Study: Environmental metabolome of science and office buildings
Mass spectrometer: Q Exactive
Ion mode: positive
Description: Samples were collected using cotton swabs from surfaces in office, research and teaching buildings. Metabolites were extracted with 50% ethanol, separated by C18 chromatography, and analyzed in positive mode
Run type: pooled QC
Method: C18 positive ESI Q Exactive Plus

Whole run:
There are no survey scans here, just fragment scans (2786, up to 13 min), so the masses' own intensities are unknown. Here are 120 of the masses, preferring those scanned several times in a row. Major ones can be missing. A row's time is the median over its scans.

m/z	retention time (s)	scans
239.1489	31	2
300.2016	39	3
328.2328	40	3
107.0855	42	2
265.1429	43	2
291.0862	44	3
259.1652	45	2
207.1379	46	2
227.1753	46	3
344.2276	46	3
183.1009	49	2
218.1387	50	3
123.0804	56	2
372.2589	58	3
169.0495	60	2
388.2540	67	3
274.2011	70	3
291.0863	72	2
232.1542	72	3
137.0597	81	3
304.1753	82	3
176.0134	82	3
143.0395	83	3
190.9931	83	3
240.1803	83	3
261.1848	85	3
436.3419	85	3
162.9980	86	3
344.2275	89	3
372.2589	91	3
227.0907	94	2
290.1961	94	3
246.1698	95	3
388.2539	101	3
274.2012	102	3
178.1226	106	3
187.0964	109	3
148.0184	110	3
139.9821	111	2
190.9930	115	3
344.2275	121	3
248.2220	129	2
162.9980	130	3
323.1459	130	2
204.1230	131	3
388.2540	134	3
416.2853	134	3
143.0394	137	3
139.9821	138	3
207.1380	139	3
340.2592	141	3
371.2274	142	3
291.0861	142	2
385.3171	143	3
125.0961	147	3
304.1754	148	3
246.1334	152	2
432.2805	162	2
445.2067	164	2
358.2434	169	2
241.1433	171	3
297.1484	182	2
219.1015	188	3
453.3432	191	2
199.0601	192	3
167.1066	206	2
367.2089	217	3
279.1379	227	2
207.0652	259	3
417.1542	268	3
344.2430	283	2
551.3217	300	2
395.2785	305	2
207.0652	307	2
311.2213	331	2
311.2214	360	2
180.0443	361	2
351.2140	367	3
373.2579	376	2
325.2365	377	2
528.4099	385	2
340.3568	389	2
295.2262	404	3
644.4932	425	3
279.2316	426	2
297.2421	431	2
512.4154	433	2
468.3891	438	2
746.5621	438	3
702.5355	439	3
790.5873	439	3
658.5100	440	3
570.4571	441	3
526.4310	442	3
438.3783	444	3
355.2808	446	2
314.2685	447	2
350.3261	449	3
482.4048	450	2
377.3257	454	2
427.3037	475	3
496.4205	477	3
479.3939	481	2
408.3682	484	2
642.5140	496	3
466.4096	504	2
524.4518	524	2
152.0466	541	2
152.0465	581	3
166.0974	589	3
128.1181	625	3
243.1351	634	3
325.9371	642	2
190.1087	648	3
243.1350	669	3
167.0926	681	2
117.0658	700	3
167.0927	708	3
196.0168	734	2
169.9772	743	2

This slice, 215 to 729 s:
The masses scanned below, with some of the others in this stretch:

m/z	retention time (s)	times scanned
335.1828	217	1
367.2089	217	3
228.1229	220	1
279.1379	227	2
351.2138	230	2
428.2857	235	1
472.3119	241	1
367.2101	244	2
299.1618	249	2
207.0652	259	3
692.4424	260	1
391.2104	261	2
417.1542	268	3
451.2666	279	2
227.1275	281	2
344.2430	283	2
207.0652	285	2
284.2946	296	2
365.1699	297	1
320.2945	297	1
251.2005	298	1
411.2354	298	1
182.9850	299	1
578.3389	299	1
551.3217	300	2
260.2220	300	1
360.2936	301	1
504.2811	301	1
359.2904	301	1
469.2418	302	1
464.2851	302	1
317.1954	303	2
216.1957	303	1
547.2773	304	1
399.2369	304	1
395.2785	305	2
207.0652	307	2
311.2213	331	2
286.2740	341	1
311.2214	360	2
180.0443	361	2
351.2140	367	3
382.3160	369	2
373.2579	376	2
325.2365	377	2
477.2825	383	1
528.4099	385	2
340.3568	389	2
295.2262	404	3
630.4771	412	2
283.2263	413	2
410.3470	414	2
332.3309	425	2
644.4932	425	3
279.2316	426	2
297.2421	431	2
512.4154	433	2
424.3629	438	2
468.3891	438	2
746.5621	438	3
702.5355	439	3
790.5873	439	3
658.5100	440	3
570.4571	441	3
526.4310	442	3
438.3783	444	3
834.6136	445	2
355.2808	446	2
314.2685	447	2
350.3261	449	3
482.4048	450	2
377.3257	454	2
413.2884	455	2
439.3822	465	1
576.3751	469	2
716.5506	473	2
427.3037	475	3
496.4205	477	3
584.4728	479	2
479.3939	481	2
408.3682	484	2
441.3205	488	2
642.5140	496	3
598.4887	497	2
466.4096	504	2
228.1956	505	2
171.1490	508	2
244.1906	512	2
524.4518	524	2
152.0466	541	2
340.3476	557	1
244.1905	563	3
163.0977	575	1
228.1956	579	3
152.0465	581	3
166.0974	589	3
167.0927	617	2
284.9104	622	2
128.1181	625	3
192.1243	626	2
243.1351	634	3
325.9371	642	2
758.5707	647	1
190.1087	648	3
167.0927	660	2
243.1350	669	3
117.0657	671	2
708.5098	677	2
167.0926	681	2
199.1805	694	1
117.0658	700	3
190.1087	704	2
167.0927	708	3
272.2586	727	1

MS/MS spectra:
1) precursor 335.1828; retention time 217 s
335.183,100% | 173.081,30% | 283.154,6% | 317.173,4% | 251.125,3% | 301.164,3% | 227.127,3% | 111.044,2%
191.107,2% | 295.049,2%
C17H28NaO5+; most likely C17H28O5 as [M+Na]+. No structure assigned. (p = 0.93).
Peak assignments: 335.183 C17H28NaO5+ precursor; 317.173 C17H26NaO4+; 283.154 C15H23O5+; 251.125 C12H20NaO4+; 227.127 C12H19O4+; 191.107 C12H15O2+; 173.081 C8H13O4+; 111.044 C6H7O2+

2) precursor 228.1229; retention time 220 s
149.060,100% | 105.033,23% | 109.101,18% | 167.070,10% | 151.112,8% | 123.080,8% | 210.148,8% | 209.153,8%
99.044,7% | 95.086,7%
Tentatively 2-(2-Hydroxyethoxy)ethyl benzoate, O=C(OCCOCCO)c1ccccc1 or a related isomer (C11H14O4, [M+NH4]+). (p = 0.50). Class: Benzene and substituted derivatives.
Peak assignments: 167.070 C9H11O3+; 151.112 C10H15O+; 149.060 C9H9O2+; 123.080 C8H11O+; 109.101 C8H13+; 105.033 C7H5O+; 99.044 C5H7O2+; 95.086 C7H11+
Chance of each structure for C11H14O4 [M+NH4]+: 0.32 2-(2-Hydroxyethoxy)ethyl benzoate, O=C(OCCOCCO)c1ccccc1; 0.68 other

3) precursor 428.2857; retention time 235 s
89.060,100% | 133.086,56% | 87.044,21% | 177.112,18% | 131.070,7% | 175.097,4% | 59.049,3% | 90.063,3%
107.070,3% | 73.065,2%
C19H42NO9+; most likely C19H38O9 as [M+NH4]+. No structure assigned. (p = 0.92).
Peak assignments: 177.112 C8H17O4+; 175.097 C8H15O4+; 133.086 C6H13O3+; 131.070 C6H11O3+; 89.060 C4H9O2+; 87.044 C4H7O2+

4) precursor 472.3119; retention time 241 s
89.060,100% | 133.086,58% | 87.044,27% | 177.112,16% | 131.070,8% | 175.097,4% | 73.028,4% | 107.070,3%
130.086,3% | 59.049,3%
C21H46NO10+; most likely C21H42O10 as [M+NH4]+. No structure assigned. (p = 0.90). Class: Organooxygen compounds.
Peak assignments: 177.112 C8H17O4+; 175.097 C8H15O4+; 133.086 C6H13O3+; 131.070 C6H11O3+; 89.060 C4H9O2+; 87.044 C4H7O2+
Chance of each structure for C21H42O10 [M+NH4]+: 0.08 C=C(C)OCCOCCOCCOCCOCCOCCOCCOCCOCCO (in silico); 0.04 CC1(C)OCCOCCOCCOCCOCCOCCOCCOCCOCCO1 (in silico); 0.88 other

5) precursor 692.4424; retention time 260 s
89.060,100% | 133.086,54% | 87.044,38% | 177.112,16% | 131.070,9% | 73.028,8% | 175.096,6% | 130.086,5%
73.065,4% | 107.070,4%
C31H66NO15+; most likely C31H62O15 as [M+NH4]+. No structure assigned. (p = 0.96).
Peak assignments: 177.112 C8H17O4+; 175.096 C8H15O4+; 133.086 C6H13O3+; 131.070 C6H11O3+; 89.060 C4H9O2+; 87.044 C4H7O2+; 73.065 C4H9O+; 73.028 C3H5O2+
Chance of each structure for C31H62O15 [M+NH4]+: 0.26 C=CCOCCOCCOCCOCCOCCOCCOCCOCCOCCOCCOCCOCCOCCOCCO; 0.20 CC(C)(C)OC(=O)CCOCCOCCOCCOCCOCCOCCOCCOCCOCCOCCOCCOCCO; 0.05 COC(=O)CCOCCOCCOCCOCCOCCOCCOCCOCCOCCOCCOCCOCCOC(C)C; 0.49 other

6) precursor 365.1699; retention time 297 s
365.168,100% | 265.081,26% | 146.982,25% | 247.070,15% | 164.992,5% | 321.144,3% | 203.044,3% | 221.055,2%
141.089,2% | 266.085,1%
Likely bis(2-butoxyethyl) 2-hydroxyethyl phosphate, CCCCOCCOP(=O)(OCCO)OCCOCCCC (C14H31O7P, [M+Na]+). (p = 0.74). Class: Organic phosphoric acids and derivatives.
Peak assignments: 365.168 C14H31NaO7P+ precursor; 321.144 C12H27NaO6P+; 265.081 C8H19NaO6P+; 247.070 C8H17NaO5P+; 221.055 C6H15NaO5P+; 203.044 C6H13NaO4P+; 164.992 C2H7NaO5P+; 146.982 C2H5NaO4P+; 141.089 C6H14NaO2+
Chance of each structure for C14H31O7P [M+Na]+: 0.74 bis(2-butoxyethyl) 2-hydroxyethyl phosphate, CCCCOCCOP(=O)(OCCO)OCCOCCCC; 0.26 other

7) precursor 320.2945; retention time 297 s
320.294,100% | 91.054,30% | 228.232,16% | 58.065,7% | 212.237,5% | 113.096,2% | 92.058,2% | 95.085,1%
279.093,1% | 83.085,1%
C21H38NO+; most likely C21H38NO as [M]+. No structure assigned. (p = 0.91).
Peak assignments: 320.294 C21H38NO+ precursor; 228.232 C14H30NO+; 212.237 C14H30N+; 113.096 C7H13O+; 95.085 C7H11+; 91.054 C7H7+; 83.085 C6H11+; 58.065 C3H8N+

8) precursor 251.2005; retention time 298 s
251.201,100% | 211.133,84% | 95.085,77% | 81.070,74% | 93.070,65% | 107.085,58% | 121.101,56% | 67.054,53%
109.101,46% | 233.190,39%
Composition C16H27O2+; not identified further. (p = 1.00). Class: Fatty Acyls.
Peak assignments: 251.201 C16H27O2+ precursor; 233.190 C16H25O+; 121.101 C9H13+; 109.101 C8H13+; 107.085 C8H11+; 95.085 C7H11+; 93.070 C7H9+; 81.070 C6H9+; 67.054 C5H7+

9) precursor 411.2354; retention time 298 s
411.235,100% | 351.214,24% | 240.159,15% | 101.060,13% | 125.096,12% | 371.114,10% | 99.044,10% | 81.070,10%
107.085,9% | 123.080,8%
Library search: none. Formula: undetermined. Precursor loses C2H4O2 to 351.214. Small ions: 125.096 C8H13O+, 123.080 C8H11O+, 107.085 C8H11+, 101.060 C5H9O2+, 99.044 C5H7O2+, 81.070 C6H9+.

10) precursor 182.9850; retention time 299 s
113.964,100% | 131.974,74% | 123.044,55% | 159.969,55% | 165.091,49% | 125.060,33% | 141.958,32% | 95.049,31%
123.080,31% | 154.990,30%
Likely iron adduct ion: FeC5H7N2O2+. (p = 0.88)

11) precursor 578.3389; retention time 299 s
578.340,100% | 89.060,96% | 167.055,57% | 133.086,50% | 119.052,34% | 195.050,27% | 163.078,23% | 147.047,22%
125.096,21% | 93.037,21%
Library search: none. Formula: undetermined. Small ions: 133.086 C6H13O3+, 125.096 C8H13O+, 89.060 C4H9O2+.

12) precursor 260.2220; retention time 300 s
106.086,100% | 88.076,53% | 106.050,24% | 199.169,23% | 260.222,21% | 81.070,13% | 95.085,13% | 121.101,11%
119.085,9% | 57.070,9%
Likely N,N-bis(2-hydroxyethyl)decanamide, CCCCCCCCCC(=O)N(CCO)CCO (C14H29NO3, [M+H]+). (p = 0.70). Class: Fatty Acyls.
Peak assignments: 260.222 C14H30NO3+ precursor; 199.169 C12H23O2+; 121.101 C9H13+; 119.085 C9H11+; 106.086 C4H12NO2+; 106.050 C3H8NO3+; 95.085 C7H11+; 88.076 C4H10NO+; 81.070 C6H9+; 57.070 C4H9+
Chance of each structure for C14H29NO3 [M+H]+: 0.70 N,N-bis(2-hydroxyethyl)decanamide, CCCCCCCCCC(=O)N(CCO)CCO; 0.30 other

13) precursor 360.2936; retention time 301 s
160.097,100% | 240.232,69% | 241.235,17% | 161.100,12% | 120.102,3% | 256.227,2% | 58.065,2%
Best ion formula, uncertain: C19H39N2O4+. What was isolated is the M+1 isotope of that ion. (p = 0.72)

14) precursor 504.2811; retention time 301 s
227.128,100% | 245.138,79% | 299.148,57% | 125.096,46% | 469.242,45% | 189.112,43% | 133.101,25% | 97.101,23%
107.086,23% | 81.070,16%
C24H42NO10+; most likely C24H38O10 as [M+NH4]+. No structure assigned. A better scan would help confirm this. (p = 0.85).
Peak assignments: 469.242 C24H37O9+; 299.148 C15H23O6+; 245.138 C12H21O5+; 227.128 C12H19O4+; 189.112 C9H17O4+; 133.101 C10H13+; 125.096 C8H13O+; 107.086 C8H11+; 97.101 C7H13+; 81.070 C6H9+

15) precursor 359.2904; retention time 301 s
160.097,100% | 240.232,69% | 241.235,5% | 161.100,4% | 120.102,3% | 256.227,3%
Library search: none. Tentative formulas, best first: C19H39N2O4+ 0.87. Top candidate: [M+H]+ of C19H38N2O4. If C19H39N2O4+: peaks explained: 240.232 C15H30NO+, 160.097 C7H14NO3+.

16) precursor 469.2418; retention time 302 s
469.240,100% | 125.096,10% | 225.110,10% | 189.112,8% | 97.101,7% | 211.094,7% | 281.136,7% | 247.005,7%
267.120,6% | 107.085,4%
C22H38NaO9+; most likely C22H38O9 as [M+Na]+. No structure assigned. A better scan would help confirm this. (p = 0.74).
Peak assignments: 469.240 C22H38NaO9+ precursor; 281.136 C13H22NaO5+; 267.120 C12H20NaO5+; 247.005 C6H8NaO9+; 225.110 C10H18NaO4+; 211.094 C9H16NaO4+; 189.112 C9H17O4+; 125.096 C8H13O+; 107.085 C8H11+; 97.101 C7H13+

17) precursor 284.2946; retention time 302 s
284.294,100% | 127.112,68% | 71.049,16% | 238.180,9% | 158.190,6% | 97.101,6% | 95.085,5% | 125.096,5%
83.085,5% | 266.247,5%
Best ion formula, uncertain: C18H38NO+. (p = 0.79).
Peak assignments: 284.294 C18H38NO+ precursor; 158.190 C10H24N+; 127.112 C8H15O+; 125.096 C8H13O+; 97.101 C7H13+; 95.085 C7H11+; 83.085 C6H11+; 71.049 C4H7O+

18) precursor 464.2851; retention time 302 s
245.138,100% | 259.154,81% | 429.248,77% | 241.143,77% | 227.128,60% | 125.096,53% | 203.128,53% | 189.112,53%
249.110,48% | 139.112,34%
Comes out with scan 16, and together they fit one molecule, C22H38O9, as [M+Na]+ there and [M+NH4]+ here. That would make the ion C22H42NO9+.
Peak assignments: 429.248 C22H37O8+; 259.154 C13H23O5+; 245.138 C12H21O5+; 241.143 C13H21O4+; 227.128 C12H19O4+; 203.128 C10H19O4+; 189.112 C9H17O4+; 139.112 C9H15O+; 125.096 C8H13O+

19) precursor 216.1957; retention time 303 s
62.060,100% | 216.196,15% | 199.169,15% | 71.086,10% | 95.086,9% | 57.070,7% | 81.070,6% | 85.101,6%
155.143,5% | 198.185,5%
[M+H]+ of C12H25NO2; best candidate, uncertain: NAE 10:0, CCCCCCCCCC(=O)NCCO. (p = 0.65).
Peak assignments: 216.196 C12H26NO2+ precursor; 199.169 C12H23O2+; 198.185 C12H24NO+; 155.143 C10H19O+; 95.086 C7H11+; 85.101 C6H13+; 81.070 C6H9+; 71.086 C5H11+; 62.060 C2H8NO+; 57.070 C4H9+
Chance of each structure for C12H25NO2 [M+H]+: 0.65 NAE 10:0, CCCCCCCCCC(=O)NCCO; 0.03 1-(2-hydroxyethylamino)dec-1-en-2-ol, CCCCCCCCC(O)=CNCCO; 0.32 other

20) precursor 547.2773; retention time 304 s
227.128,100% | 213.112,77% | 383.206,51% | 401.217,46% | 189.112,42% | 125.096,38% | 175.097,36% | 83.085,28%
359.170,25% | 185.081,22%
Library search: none. Formula: undetermined. Small ions: 125.096 C8H13O+, 83.085 C6H11+.

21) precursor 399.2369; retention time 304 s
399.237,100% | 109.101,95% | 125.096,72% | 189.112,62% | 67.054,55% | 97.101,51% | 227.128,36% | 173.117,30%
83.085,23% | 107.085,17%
C21H35O7+; most likely C21H34O7 as [M+H]+. No structure assigned. (p = 0.72).
Peak assignments: 399.237 C21H35O7+ precursor; 227.128 C12H19O4+; 189.112 C9H17O4+; 173.117 C9H17O3+; 125.096 C8H13O+; 109.101 C8H13+; 107.085 C8H11+; 97.101 C7H13+; 83.085 C6H11+; 67.054 C5H7+

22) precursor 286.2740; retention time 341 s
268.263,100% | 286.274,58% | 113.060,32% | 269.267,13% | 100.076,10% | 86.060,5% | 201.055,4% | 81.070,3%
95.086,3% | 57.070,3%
C17H36NO2+; most likely C17H35NO2 as [M+H]+. No structure assigned. (p = 0.92).
Peak assignments: 286.274 C17H36NO2+ precursor; 268.263 C17H34NO+; 113.060 C6H9O2+; 100.076 C5H10NO+; 86.060 C4H8NO+

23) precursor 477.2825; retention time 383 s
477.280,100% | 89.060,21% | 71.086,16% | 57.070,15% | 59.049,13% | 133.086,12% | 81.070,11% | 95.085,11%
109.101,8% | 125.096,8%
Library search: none. Tentative formulas, best first: C25H42NaO7+ 0.15. Small ions: 133.086 C6H13O3+, 125.096 C8H13O+, 109.101 C8H13+, 95.085 C7H11+, 89.060 C4H9O2+, 81.070 C6H9+, 71.086 C5H11+, 59.049 C3H7O+, 57.070 C4H9+.

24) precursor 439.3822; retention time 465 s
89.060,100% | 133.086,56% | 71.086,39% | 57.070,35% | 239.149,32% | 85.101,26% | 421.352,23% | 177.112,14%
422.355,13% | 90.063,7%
C23H52NO6+; most likely C23H48O6 as [M+NH4]+. No structure assigned. (p = 0.92) Class: Organooxygen compounds. What was isolated is the M+1 isotope of that ion.

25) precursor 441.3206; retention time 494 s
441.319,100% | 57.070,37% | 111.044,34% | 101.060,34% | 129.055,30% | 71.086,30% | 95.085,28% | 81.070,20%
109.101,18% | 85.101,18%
Best formula C25H44O6 as [M+H]+; not identified further.
Peak assignments: 441.319 C25H45O6+ precursor; 129.055 C6H9O3+; 111.044 C6H7O2+; 109.101 C8H13+; 101.060 C5H9O2+; 95.085 C7H11+; 85.101 C6H13+; 81.070 C6H9+; 71.086 C5H11+; 57.070 C4H9+

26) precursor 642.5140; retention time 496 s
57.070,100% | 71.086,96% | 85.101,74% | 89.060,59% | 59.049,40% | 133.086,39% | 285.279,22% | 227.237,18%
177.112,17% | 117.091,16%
C33H72NO10+; most likely C33H68O10 as [M+NH4]+. No structure assigned. (p = 0.95). Class: Organooxygen compounds.
Peak assignments: 285.279 C18H37O2+; 227.237 C15H31O+; 177.112 C8H17O4+; 133.086 C6H13O3+; 117.091 C6H13O2+; 89.060 C4H9O2+; 85.101 C6H13+; 71.086 C5H11+; 59.049 C3H7O+; 57.070 C4H9+

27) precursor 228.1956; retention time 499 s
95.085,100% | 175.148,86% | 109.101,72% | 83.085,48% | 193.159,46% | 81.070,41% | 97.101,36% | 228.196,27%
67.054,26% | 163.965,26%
Composition C13H26NO2+; not identified further. (p = 1.00).
Peak assignments: 228.196 C13H26NO2+ precursor; 193.159 C13H21O+; 175.148 C13H19+; 109.101 C8H13+; 97.101 C7H13+; 95.085 C7H11+; 83.085 C6H11+; 81.070 C6H9+; 67.054 C5H7+

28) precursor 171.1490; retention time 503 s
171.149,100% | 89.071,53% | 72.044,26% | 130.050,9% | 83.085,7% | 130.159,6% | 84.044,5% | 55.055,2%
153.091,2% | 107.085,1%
C9H19N2O+; most likely C9H18N2O as [M+H]+. No structure assigned. (p = 0.92).
Peak assignments: 171.149 C9H19N2O+ precursor; 89.071 C3H9N2O+; 84.044 C4H6NO+; 83.085 C6H11+; 72.044 C3H6NO+; 55.055 C4H7+
Chance of each structure for C9H18N2O [M+H]+: 0.14 3-Cyclohexyl-1,1-dimethylurea, CN(C)C(=O)NC1CCCCC1; 0.86 other

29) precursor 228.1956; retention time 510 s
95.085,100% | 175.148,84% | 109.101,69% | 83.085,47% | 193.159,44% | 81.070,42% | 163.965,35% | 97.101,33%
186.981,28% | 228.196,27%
Composition C13H26NO2+; not identified further. (p = 1.00).
Peak assignments: 228.196 C13H26NO2+ precursor; 193.159 C13H21O+; 175.148 C13H19+; 109.101 C8H13+; 97.101 C7H13+; 95.085 C7H11+; 83.085 C6H11+; 81.070 C6H9+

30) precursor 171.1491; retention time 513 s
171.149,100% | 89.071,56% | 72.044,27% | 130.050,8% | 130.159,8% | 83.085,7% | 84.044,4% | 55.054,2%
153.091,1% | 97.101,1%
C9H19N2O+; most likely C9H18N2O as [M+H]+. No structure assigned. (p = 0.92).
Peak assignments: 171.149 C9H19N2O+ precursor; 89.071 C3H9N2O+; 84.044 C4H6NO+; 83.085 C6H11+; 72.044 C3H6NO+
Chance of each structure for C9H18N2O [M+H]+: 0.14 3-Cyclohexyl-1,1-dimethylurea, CN(C)C(=O)NC1CCCCC1; 0.86 other

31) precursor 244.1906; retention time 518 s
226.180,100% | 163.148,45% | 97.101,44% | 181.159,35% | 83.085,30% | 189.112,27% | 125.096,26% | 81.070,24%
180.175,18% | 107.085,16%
C13H26NO3+; most likely C13H25NO3 as [M+H]+. No structure assigned. (p = 0.82). Class: Fatty Acyls.
Peak assignments: 226.180 C13H24NO2+; 181.159 C12H21O+; 180.175 C12H22N+; 163.148 C12H19+; 125.096 C8H13O+; 107.085 C8H11+; 97.101 C7H13+; 83.085 C6H11+; 81.070 C6H9+
Chance of each structure for C13H25NO3 [M+H]+: 0.14 13-amino-13-oxotridecanoic acid, NC(=O)CCCCCCCCCCCC(=O)O (in silico); 0.86 other

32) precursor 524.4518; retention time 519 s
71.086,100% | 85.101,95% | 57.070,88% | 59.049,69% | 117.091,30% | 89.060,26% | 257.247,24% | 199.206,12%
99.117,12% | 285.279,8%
C28H62NO7+; most likely C28H58O7 as [M+NH4]+. No structure assigned. (p = 0.99).
Peak assignments: 285.279 C18H37O2+; 257.247 C16H33O2+; 199.206 C13H27O+; 117.091 C6H13O2+; 99.117 C7H15+; 85.101 C6H13+; 71.086 C5H11+; 59.049 C3H7O+; 57.070 C4H9+
Chance of each structure for C28H58O7 [M+NH4]+: 0.12 CCCCCCCCCCCCOCC(C)OCC(C)OCC(C)OCC(C)OCCOCCO; 0.09 CCCCCCCCCCOCC(C)OCC(C)OCC(C)OCC(C)OCC(C)OCC(C)O (in silico); 0.79 other

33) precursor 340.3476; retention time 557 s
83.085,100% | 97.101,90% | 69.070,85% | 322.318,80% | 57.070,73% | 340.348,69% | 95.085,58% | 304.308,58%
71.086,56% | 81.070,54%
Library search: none. Formula: undetermined. Small ions: 97.101 C7H13+, 95.085 C7H11+, 83.085 C6H11+, 81.070 C6H9+, 71.086 C5H11+, 69.070 C5H9+, 57.070 C4H9+.

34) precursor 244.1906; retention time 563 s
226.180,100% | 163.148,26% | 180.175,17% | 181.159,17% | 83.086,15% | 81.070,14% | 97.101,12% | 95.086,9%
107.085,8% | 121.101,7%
C13H26NO3+; most likely C13H25NO3 as [M+H]+. No structure assigned. (p = 0.97). Class: Fatty Acyls.
Peak assignments: 226.180 C13H24NO2+; 181.159 C12H21O+; 180.175 C12H22N+; 163.148 C12H19+; 121.101 C9H13+; 107.085 C8H11+; 97.101 C7H13+; 95.086 C7H11+; 83.086 C6H11+; 81.070 C6H9+
Chance of each structure for C13H25NO3 [M+H]+: 0.21 13-amino-13-oxotridecanoic acid, NC(=O)CCCCCCCCCCCC(=O)O (in silico); 0.79 other

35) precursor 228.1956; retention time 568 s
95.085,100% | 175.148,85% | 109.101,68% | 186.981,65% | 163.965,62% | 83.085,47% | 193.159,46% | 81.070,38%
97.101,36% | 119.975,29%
Composition C13H26NO2+; not identified further. (p = 0.99).
Peak assignments: 193.159 C13H21O+; 175.148 C13H19+; 109.101 C8H13+; 97.101 C7H13+; 95.085 C7H11+; 83.085 C6H11+; 81.070 C6H9+

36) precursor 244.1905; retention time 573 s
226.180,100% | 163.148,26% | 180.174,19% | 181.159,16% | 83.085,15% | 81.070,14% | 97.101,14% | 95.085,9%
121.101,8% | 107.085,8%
C13H26NO3+; most likely C13H25NO3 as [M+H]+. No structure assigned. (p = 0.97). Class: Fatty Acyls.
Peak assignments: 226.180 C13H24NO2+; 181.159 C12H21O+; 180.174 C12H22N+; 163.148 C12H19+; 121.101 C9H13+; 107.085 C8H11+; 97.101 C7H13+; 95.085 C7H11+; 83.085 C6H11+; 81.070 C6H9+
Chance of each structure for C13H25NO3 [M+H]+: 0.21 13-amino-13-oxotridecanoic acid, NC(=O)CCCCCCCCCCCC(=O)O (in silico); 0.79 other

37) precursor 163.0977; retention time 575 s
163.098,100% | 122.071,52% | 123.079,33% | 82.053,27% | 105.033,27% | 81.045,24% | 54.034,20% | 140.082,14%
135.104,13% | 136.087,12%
Composition C8H11N4+; not identified further. (p = 1.00).
Peak assignments: 163.098 C8H11N4+ precursor; 136.087 C7H10N3+; 123.079 C6H9N3+•; 122.071 C6H8N3+; 81.045 C4H5N2+; 54.034 C3H4N+

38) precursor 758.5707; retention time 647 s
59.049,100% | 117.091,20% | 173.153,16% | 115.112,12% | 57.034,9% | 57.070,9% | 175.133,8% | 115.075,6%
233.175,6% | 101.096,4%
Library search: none. Tentative formulas, best first: C49H76NO5+ 0.28; C42H81NO8P+ 0.20. Small ions: 173.153 C10H21O2+, 117.091 C6H13O2+, 115.112 C7H15O+, 115.075 C6H11O2+, 59.049 C3H7O+, 57.070 C4H9+, 57.034 C3H5O+.

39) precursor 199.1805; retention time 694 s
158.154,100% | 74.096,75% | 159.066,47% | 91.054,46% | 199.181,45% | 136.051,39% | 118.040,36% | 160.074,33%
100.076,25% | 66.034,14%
Best ion formula, uncertain: C11H23N2O+. This ion alone may not settle the call. (p = 0.84).
Peak assignments: 199.181 C11H23N2O+ precursor; 158.154 C9H20NO+; 100.076 C5H10NO+; 91.054 C7H7+; 74.096 C4H12N+; 66.034 C4H4N+

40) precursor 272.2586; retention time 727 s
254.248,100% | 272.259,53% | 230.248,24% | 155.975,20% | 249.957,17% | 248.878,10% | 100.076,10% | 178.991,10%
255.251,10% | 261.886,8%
C16H34NO2+; most likely C16H33NO2 as [M+H]+. No structure assigned. (p = 0.80).
Peak assignments: 272.259 C16H34NO2+ precursor; 254.248 C16H32NO+; 230.248 C14H32NO+; 100.076 C5H10NO+
Chance of each structure for C16H33NO2 [M+H]+: 0.14 3-dehydrohexadecasphinganine, CCCCCCCCCCCCCC(=O)C(N)CO; 0.86 other

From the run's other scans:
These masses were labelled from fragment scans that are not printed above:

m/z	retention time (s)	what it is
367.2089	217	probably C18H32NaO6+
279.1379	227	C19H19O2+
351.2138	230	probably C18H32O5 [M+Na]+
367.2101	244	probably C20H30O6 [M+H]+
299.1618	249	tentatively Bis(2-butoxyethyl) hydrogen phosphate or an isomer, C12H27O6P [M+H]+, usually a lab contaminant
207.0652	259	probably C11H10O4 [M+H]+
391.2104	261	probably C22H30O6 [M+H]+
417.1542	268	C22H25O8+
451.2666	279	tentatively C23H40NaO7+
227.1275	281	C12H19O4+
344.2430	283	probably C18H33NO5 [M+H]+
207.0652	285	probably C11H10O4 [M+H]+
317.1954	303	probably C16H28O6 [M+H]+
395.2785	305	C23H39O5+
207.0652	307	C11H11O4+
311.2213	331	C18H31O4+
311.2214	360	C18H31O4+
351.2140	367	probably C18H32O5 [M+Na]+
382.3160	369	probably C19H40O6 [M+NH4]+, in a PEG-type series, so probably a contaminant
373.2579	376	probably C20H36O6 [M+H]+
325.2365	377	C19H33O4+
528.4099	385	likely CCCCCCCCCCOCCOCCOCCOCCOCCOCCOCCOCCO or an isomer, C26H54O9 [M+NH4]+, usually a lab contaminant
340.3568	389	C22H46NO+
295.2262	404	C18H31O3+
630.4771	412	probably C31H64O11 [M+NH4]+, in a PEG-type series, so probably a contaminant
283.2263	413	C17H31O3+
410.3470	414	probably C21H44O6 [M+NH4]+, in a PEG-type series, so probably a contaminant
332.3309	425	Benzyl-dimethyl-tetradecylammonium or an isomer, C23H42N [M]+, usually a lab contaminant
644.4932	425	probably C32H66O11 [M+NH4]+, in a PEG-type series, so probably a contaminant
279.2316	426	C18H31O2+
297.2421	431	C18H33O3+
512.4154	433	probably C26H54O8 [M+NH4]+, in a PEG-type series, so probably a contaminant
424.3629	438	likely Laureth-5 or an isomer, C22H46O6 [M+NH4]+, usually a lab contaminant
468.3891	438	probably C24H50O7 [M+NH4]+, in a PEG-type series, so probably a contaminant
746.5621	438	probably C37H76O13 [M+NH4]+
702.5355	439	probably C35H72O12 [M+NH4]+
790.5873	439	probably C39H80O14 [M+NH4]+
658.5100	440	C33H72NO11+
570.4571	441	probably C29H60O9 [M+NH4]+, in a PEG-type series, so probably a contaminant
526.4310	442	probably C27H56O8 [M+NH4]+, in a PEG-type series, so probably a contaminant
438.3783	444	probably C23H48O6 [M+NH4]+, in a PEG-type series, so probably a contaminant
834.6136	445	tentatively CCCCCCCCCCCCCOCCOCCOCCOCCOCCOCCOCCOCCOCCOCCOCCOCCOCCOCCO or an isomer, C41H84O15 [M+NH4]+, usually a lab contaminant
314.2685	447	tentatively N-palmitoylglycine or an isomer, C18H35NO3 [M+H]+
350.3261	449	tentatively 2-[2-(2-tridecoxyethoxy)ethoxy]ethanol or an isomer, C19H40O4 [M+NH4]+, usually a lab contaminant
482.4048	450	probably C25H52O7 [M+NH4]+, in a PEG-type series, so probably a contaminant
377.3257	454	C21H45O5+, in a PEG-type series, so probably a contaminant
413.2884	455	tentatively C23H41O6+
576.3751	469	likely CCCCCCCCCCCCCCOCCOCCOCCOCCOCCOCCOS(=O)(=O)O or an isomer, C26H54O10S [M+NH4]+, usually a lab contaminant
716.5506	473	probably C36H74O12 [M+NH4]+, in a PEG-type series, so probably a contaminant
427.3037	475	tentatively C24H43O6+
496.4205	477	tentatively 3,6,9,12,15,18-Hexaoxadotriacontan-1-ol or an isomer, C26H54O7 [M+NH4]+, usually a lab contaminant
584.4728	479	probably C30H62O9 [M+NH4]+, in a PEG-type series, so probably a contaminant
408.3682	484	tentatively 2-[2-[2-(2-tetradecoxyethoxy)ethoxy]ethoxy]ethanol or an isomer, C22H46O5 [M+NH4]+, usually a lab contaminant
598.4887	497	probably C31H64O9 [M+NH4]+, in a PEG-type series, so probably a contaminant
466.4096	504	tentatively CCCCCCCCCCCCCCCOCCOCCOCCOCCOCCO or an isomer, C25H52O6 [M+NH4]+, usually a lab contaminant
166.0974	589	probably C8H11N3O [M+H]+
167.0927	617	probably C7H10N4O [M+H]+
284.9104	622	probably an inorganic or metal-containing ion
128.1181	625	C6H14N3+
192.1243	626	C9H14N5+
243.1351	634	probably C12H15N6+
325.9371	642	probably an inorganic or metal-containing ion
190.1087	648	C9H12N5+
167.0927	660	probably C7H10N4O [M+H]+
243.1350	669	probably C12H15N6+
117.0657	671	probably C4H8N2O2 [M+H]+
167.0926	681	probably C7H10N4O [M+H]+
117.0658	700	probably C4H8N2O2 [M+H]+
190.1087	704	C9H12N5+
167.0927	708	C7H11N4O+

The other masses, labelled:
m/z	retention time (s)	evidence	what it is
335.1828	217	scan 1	probably C17H28O5 [M+Na]+
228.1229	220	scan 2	tentatively 2-(2-Hydroxyethoxy)ethyl benzoate or an isomer, C11H14O4 [M+NH4]+, usually a lab contaminant
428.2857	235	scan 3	probably C19H38O9 [M+NH4]+
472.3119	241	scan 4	probably C21H42O10 [M+NH4]+
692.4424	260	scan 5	probably C31H62O15 [M+NH4]+
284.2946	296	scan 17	tentatively C18H38NO+
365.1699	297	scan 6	likely bis(2-butoxyethyl) 2-hydroxyethyl phosphate, C14H31O7P [M+Na]+, usually a lab contaminant
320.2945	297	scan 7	probably C21H38NO [M]+
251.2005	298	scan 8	C16H27O2+
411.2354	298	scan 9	unlabelled
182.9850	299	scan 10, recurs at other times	probably an iron adduct ion (perhaps background, or a peak's tail)
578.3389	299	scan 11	unlabelled
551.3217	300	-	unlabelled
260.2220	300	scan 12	likely N,N-bis(2-hydroxyethyl)decanamide, C14H29NO3 [M+H]+, usually a lab contaminant
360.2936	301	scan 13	perhaps an isotope peak of C19H39N2O4+
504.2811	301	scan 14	probably C24H38O10 [M+NH4]+
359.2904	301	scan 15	unlabelled
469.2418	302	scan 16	probably C22H38O9 [M+Na]+
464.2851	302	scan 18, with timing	probably [M+NH4]+ of the molecule that gives 469.2418 (C22H38O9)
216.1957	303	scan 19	tentatively NAE 10:0, C12H25NO2 [M+H]+
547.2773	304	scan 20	unlabelled
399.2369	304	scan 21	probably C21H34O7 [M+H]+
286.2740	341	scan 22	probably C17H35NO2 [M+H]+
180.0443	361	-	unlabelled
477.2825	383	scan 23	unlabelled
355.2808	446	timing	probably [M+Na]+ of the molecule that gives 350.3261 (tentatively 2-[2-(2-tridecoxyethoxy)ethoxy]ethanol or an isomer), usually a lab contaminant
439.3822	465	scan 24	perhaps an isotope peak of C23H52NO6+
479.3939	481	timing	probably [M+H]+ of the molecule that gives 496.4205 (tentatively 3,6,9,12,15,18-Hexaoxadotriacontan-1-ol or an isomer), usually a lab contaminant
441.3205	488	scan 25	probably C25H44O6 [M+H]+
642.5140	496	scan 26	probably C33H68O10 [M+NH4]+, in a PEG-type series, so probably a contaminant
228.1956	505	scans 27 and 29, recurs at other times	C13H26NO2+ (perhaps background, or a peak's tail)
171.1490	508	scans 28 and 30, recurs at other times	probably C9H18N2O [M+H]+ (perhaps background, or a peak's tail)
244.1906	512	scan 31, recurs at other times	probably C13H25NO3 [M+H]+ (perhaps background, or a peak's tail)
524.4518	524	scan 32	probably C28H58O7 [M+NH4]+, in a PEG-type series, so probably a contaminant
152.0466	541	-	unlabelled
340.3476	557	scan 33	unlabelled
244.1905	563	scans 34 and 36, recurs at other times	probably C13H25NO3 [M+H]+ (perhaps background, or a peak's tail)
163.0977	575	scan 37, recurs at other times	C8H11N4+ (perhaps background, or a peak's tail)
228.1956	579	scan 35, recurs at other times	C13H26NO2+ (perhaps background, or a peak's tail)
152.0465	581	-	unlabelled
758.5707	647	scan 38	unlabelled
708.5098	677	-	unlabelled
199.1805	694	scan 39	tentatively C11H23N2O+
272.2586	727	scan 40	probably C16H33NO2 [M+H]+

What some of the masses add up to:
- At 302 s, 2 masses probably come from one molecule, C22H38O9: 469.2418 [M+Na]+ and 464.2851 [M+NH4]+.
- At 449 s, 2 masses probably come from one molecule, tentatively 2-[2-(2-tridecoxyethoxy)ethoxy]ethanol or an isomer (C19H40O4), usually a lab contaminant: 350.3261 [M+NH4]+ and 355.2808 [M+Na]+.
- At 477 s, 2 masses probably come from one molecule, tentatively 3,6,9,12,15,18-Hexaoxadotriacontan-1-ol or an isomer (C26H54O7), usually a lab contaminant: 496.4205 [M+NH4]+ and 479.3939 [M+H]+.